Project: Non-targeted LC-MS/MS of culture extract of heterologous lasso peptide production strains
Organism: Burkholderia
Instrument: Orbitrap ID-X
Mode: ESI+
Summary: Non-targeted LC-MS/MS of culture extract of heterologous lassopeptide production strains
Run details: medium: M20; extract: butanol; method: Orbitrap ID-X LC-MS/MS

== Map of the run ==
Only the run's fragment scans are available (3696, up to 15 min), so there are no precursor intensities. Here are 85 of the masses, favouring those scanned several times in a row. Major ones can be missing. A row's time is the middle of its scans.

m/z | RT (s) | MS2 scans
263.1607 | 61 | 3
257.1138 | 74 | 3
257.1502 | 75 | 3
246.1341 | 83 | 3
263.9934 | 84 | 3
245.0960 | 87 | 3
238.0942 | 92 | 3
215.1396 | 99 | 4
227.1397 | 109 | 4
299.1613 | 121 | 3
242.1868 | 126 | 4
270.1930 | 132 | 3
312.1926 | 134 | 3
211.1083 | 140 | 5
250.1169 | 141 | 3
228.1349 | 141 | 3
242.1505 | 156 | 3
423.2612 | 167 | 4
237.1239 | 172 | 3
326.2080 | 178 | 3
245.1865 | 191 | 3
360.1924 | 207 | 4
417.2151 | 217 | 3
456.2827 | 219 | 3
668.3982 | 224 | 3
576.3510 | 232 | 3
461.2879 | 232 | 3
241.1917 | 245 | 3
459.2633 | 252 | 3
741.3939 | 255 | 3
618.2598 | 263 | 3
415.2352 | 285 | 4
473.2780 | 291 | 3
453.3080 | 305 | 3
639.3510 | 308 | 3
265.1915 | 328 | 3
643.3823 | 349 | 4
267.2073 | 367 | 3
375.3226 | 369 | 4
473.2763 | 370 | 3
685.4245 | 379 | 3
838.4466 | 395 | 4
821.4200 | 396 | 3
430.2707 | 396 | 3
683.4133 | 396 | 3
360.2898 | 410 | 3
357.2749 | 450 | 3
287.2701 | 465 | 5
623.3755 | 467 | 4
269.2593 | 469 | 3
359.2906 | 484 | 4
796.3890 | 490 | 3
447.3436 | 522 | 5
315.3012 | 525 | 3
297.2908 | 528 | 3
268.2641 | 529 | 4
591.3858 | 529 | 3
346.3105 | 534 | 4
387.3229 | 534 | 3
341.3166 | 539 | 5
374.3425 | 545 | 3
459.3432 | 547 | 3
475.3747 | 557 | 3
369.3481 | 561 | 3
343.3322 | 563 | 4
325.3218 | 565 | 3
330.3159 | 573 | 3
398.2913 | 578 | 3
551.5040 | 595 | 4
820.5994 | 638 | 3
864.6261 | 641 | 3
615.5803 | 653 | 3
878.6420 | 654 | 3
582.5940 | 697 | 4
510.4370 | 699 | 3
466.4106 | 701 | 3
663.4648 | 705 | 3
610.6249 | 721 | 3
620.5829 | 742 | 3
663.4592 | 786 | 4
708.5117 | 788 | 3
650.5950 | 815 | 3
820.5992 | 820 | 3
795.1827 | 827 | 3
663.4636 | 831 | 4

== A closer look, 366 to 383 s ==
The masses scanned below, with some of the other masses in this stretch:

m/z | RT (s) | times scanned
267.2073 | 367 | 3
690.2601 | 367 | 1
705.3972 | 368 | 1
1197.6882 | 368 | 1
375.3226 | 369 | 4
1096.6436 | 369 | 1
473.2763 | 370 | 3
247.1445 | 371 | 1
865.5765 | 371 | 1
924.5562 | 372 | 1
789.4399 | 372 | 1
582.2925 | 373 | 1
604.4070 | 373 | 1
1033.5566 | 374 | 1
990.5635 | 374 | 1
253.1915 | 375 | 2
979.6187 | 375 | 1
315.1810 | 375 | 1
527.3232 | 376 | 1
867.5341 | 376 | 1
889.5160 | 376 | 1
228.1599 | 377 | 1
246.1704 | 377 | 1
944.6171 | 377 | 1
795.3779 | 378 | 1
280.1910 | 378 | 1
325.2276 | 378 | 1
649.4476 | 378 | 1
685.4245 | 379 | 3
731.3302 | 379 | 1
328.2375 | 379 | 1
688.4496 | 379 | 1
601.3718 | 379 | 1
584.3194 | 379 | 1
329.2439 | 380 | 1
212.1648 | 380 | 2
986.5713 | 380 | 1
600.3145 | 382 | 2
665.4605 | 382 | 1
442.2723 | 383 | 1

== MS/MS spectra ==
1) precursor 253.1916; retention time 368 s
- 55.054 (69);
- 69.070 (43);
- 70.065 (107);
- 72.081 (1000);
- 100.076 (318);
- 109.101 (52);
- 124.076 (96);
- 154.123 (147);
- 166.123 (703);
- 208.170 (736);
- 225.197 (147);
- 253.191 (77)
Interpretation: Ion formula C14H25N2O2+; adduct and structure open.
Peaks:
  55.054 = C4H7+
  69.070 = C5H9+
  70.065 = C4H8N+
  72.081 = C4H10N+
  100.076 = C5H10NO+
  109.101 = C8H13+
  124.076 = C7H10NO+
  154.123 = C9H16NO+
  166.123 = C10H16NO+
  208.170 = C13H22NO+
  225.197 = C13H25N2O+
  253.191 = precursor

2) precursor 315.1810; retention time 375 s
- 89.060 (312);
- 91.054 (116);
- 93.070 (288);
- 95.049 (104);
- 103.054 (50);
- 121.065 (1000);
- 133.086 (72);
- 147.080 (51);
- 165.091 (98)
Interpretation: [M+H]+ of C16H26O6, probably 2-[2-[2-[2-(2-phenoxyethoxy)ethoxy]ethoxy]ethoxy]ethanol, OCCOCCOCCOCCOCCOc1ccccc1. Likely class: Phenol ethers.
Peaks:
  89.060 = C4H9O2+ from *CCOCCO
  91.054 = C7H7+
  93.070 = C7H9+
  95.049 = C6H7O+ from *Oc1ccccc1
  103.054 = C8H7+
  121.065 = C8H9O+ from *CCOc1ccccc1
  133.086 = C6H13O3+ from *CCOCCOCCO
  147.080 = C10H11O+
  165.091 = C10H13O2+ from *CCOCCOc1ccccc1
Candidates for C16H26O6 [M+H]+, with the chance of each:
  2-[2-[2-[2-(2-phenoxyethoxy)ethoxy]ethoxy]ethoxy]ethanol, OCCOCCOCCOCCOCCOc1ccccc1: 0.72
  none of these: 0.28

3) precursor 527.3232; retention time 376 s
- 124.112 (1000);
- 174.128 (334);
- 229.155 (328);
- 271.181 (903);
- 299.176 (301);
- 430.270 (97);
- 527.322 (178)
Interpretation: Ion formula probably C29H43N4O5+.
Peaks:
  124.112 = C8H14N+
  174.128 = C12H16N+
  229.155 = C11H21N2O3+
  271.181 = C17H23N2O+
  299.176 = C18H23N2O2+
  430.270 = C24H36N3O4+
  527.322 = precursor

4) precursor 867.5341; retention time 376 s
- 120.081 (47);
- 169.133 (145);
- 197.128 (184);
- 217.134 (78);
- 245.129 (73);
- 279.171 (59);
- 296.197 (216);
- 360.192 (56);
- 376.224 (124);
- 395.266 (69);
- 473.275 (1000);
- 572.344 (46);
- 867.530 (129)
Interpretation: Ion formula probably C45H71N8O9+.
Peaks:
  120.081 = C8H10N+
  169.133 = C9H17N2O+
  197.128 = C10H17N2O2+
  217.134 = C13H17N2O+
  245.129 = C14H17N2O2+
  279.171 = C15H23N2O3+
  296.197 = C15H26N3O3+
  572.344 = C30H46N5O6+
  867.530 = precursor

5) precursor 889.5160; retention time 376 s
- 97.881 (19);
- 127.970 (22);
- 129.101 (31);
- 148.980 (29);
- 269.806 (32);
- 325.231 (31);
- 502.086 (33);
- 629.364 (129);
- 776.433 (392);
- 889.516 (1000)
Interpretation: C45H70N8NaO9+; most likely C45H70N8O9 as [M+Na]+. No structure assigned. Another ion of the same compound would help confirm this.
Peaks:
  325.231 = C10H29N8O4+
  889.516 = precursor

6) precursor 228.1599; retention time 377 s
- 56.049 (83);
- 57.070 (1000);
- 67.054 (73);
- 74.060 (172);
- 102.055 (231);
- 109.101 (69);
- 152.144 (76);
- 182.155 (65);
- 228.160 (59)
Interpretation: C12H22NO3+; most likely C12H21NO3 as [M+H]+. No structure assigned. Likely class: Carboxylic acids and derivatives.
Peaks:
  56.049 = C3H6N+
  57.070 = C4H9+
  67.054 = C5H7+
  74.060 = C3H8NO+
  102.055 = C4H8NO2+
  109.101 = C8H13+
  152.144 = C10H18N+
  182.155 = C11H20NO+
  228.160 = precursor

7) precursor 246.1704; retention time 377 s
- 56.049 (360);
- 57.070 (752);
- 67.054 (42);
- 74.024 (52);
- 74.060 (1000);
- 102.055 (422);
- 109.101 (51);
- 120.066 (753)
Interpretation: Ion formula C12H24NO4+; adduct and structure open. Likely class: Carboxylic acids and derivatives.
Peaks:
  56.049 = C3H6N+
  57.070 = C4H9+
  67.054 = C5H7+
  74.024 = C2H4NO2+
  74.060 = C3H8NO+
  102.055 = C4H8NO2+
  109.101 = C8H13+
  120.066 = C4H10NO3+

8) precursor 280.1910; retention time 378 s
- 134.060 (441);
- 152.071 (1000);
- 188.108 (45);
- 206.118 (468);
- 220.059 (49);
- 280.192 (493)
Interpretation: C16H26NO3+; most likely C16H25NO3 as [M+H]+. No structure assigned.
Peaks:
  134.060 = C8H8NO+
  152.071 = C8H10NO2+
  206.118 = C12H16NO2+
  280.192 = precursor

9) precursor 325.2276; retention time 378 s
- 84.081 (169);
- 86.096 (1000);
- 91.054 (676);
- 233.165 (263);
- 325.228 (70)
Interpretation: Denatonium, C21H29N2O, [M]+, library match (level 2). SMILES CC[N+](CC)(CC(=O)Nc1c(C)cccc1C)Cc1ccccc1. Class: Carboxylic acids and derivatives.
Peaks:
  84.081 = C5H10N+
  86.096 = C5H12N+
  91.054 = C7H7+ benzyl/tropylium
  233.165 = C14H21N2O+
  325.228 = precursor

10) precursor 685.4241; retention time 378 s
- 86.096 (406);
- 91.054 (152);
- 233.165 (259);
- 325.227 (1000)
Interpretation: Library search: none. Formula: undetermined. Fragments with one fitting formula: 91.054 C7H7+, 86.096 C5H12N+.

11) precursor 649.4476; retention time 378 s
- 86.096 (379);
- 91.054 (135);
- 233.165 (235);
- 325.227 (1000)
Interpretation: The ion at 325.227 would be the monomer if this is a proton-bound dimer. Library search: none. Formula: undetermined. Fragments with one fitting formula: 91.054 C7H7+, 86.096 C5H12N+.

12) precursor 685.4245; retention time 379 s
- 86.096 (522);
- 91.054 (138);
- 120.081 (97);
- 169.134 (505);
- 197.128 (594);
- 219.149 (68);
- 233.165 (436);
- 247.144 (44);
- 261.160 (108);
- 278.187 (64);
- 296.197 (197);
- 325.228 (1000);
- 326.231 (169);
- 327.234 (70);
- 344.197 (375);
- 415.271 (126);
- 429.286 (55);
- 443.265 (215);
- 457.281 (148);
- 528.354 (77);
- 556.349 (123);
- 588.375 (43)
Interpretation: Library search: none. Formula: undetermined. Fragments with one fitting formula: 169.134 C9H17N2O+, 120.081 C8H10N+, 91.054 C7H7+, 86.096 C5H12N+.

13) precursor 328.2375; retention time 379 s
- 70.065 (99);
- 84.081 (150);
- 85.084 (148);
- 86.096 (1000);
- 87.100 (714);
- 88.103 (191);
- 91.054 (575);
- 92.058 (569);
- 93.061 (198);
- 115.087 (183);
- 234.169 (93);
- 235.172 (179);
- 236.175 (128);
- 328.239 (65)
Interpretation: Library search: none. Formula: undetermined. Fragments with one fitting formula: 115.087 C5H11N2O+, 91.054 C7H7+, 86.096 C5H12N+, 84.081 C5H10N+, 70.065 C4H8N+.

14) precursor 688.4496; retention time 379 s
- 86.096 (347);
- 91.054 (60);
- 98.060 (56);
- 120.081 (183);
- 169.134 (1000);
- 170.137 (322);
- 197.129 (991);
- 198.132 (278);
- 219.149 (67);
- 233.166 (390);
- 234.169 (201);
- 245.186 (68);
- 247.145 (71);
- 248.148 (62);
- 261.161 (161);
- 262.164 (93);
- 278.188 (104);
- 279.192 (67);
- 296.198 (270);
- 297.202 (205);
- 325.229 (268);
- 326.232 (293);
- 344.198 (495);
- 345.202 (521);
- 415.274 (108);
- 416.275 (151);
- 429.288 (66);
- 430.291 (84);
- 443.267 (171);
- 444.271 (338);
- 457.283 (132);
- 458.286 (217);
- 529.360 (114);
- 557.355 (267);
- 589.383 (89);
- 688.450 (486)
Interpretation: Ion formula probably C36H59N6O7+. What was isolated is the M+1 isotope of that ion.

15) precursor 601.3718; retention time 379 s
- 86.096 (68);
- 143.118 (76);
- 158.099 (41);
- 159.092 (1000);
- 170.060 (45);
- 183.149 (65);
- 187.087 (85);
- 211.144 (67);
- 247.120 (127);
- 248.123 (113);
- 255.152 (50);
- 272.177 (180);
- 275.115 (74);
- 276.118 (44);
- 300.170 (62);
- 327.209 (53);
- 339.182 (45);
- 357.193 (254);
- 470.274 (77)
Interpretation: Ion formula probably C31H49N6O6+.
Peaks:
  86.096 = C5H12N+
  143.118 = C7H15N2O+
  159.092 = C10H11N2+
  170.060 = C11H8NO+
  183.149 = C10H19N2O+
  187.087 = C11H11N2O+
  211.144 = C11H19N2O2+
  247.120 = C12H15N4O2+
  272.177 = C18H24O2+•
  275.115 = C13H15N4O3+
  276.118 = C10H18N3O6+
  300.170 = C17H22N3O2+
  357.193 = C19H25N4O3+
  470.274 = C25H36N5O4+

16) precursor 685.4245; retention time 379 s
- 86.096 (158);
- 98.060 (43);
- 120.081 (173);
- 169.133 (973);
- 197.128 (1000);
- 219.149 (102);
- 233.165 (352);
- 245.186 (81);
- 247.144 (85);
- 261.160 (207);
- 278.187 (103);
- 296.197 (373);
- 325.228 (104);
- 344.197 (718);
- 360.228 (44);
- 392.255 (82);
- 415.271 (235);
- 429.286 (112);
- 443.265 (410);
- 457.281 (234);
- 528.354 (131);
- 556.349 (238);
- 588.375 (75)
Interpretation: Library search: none. Formula: undetermined. Fragments with one fitting formula: 120.081 C8H10N+, 86.096 C5H12N+.

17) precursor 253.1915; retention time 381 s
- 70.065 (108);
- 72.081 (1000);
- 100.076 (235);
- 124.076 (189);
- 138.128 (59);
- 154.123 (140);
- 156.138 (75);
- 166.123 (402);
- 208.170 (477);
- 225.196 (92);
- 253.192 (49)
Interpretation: Ion formula C14H25N2O2+; adduct and structure open.
Peaks:
  70.065 = C4H8N+
  72.081 = C4H10N+
  100.076 = C5H10NO+
  124.076 = C7H10NO+
  138.128 = C9H16N+
  154.123 = C9H16NO+
  156.138 = C9H18NO+
  166.123 = C10H16NO+
  208.170 = C13H22NO+
  225.196 = C13H25N2O+
  253.192 = precursor

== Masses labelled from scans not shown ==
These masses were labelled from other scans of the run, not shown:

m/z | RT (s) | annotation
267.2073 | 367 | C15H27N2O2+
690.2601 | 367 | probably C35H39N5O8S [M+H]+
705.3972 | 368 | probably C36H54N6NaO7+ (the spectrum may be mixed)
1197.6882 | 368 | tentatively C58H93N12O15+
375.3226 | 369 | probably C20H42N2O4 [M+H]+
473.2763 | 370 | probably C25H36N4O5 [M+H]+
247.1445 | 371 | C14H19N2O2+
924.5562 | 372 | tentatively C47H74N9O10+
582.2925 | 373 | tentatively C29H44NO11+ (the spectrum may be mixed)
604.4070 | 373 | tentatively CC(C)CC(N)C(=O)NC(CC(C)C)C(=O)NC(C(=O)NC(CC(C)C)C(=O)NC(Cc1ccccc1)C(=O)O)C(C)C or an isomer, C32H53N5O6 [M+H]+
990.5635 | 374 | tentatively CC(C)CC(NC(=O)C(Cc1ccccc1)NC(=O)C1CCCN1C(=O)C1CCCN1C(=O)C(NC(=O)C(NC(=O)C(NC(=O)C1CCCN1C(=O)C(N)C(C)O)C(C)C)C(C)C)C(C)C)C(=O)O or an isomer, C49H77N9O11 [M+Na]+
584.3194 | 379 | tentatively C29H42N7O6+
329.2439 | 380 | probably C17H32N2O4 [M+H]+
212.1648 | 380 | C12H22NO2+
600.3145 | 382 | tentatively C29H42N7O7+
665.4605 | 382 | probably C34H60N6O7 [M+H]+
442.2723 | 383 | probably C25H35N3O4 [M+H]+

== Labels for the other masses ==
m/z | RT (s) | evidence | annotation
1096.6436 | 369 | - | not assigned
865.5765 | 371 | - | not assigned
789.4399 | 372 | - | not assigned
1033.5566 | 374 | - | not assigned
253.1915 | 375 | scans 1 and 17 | C14H25N2O2+
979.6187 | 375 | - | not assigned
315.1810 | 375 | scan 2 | likely 2-[2-[2-[2-(2-phenoxyethoxy)ethoxy]ethoxy]ethoxy]ethanol, C16H26O6 [M+H]+, usually a lab contaminant
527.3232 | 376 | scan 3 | tentatively C29H43N4O5+
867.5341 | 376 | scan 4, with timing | probably [M+H]+ of the molecule that gives 889.5160 (C45H70N8O9)
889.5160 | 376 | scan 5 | probably C45H70N8O9 [M+Na]+
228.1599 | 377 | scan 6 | probably C12H21NO3 [M+H]+
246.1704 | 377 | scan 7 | C12H24NO4+
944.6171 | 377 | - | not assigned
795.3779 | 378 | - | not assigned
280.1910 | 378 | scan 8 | probably C16H25NO3 [M+H]+
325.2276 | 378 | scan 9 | putatively Denatonium, C21H29N2O [M]+, usually a lab contaminant
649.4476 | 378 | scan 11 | not assigned
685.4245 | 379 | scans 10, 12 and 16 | not assigned
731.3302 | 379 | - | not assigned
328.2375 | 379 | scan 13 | not assigned
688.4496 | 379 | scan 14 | perhaps an isotope peak of C36H59N6O7+
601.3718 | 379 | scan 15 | tentatively C31H49N6O6+
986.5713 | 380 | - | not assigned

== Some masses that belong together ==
- At 376 s, 2 masses probably come from one molecule, C45H70N8O9: 889.5160 [M+Na]+ and 867.5341 [M+H]+.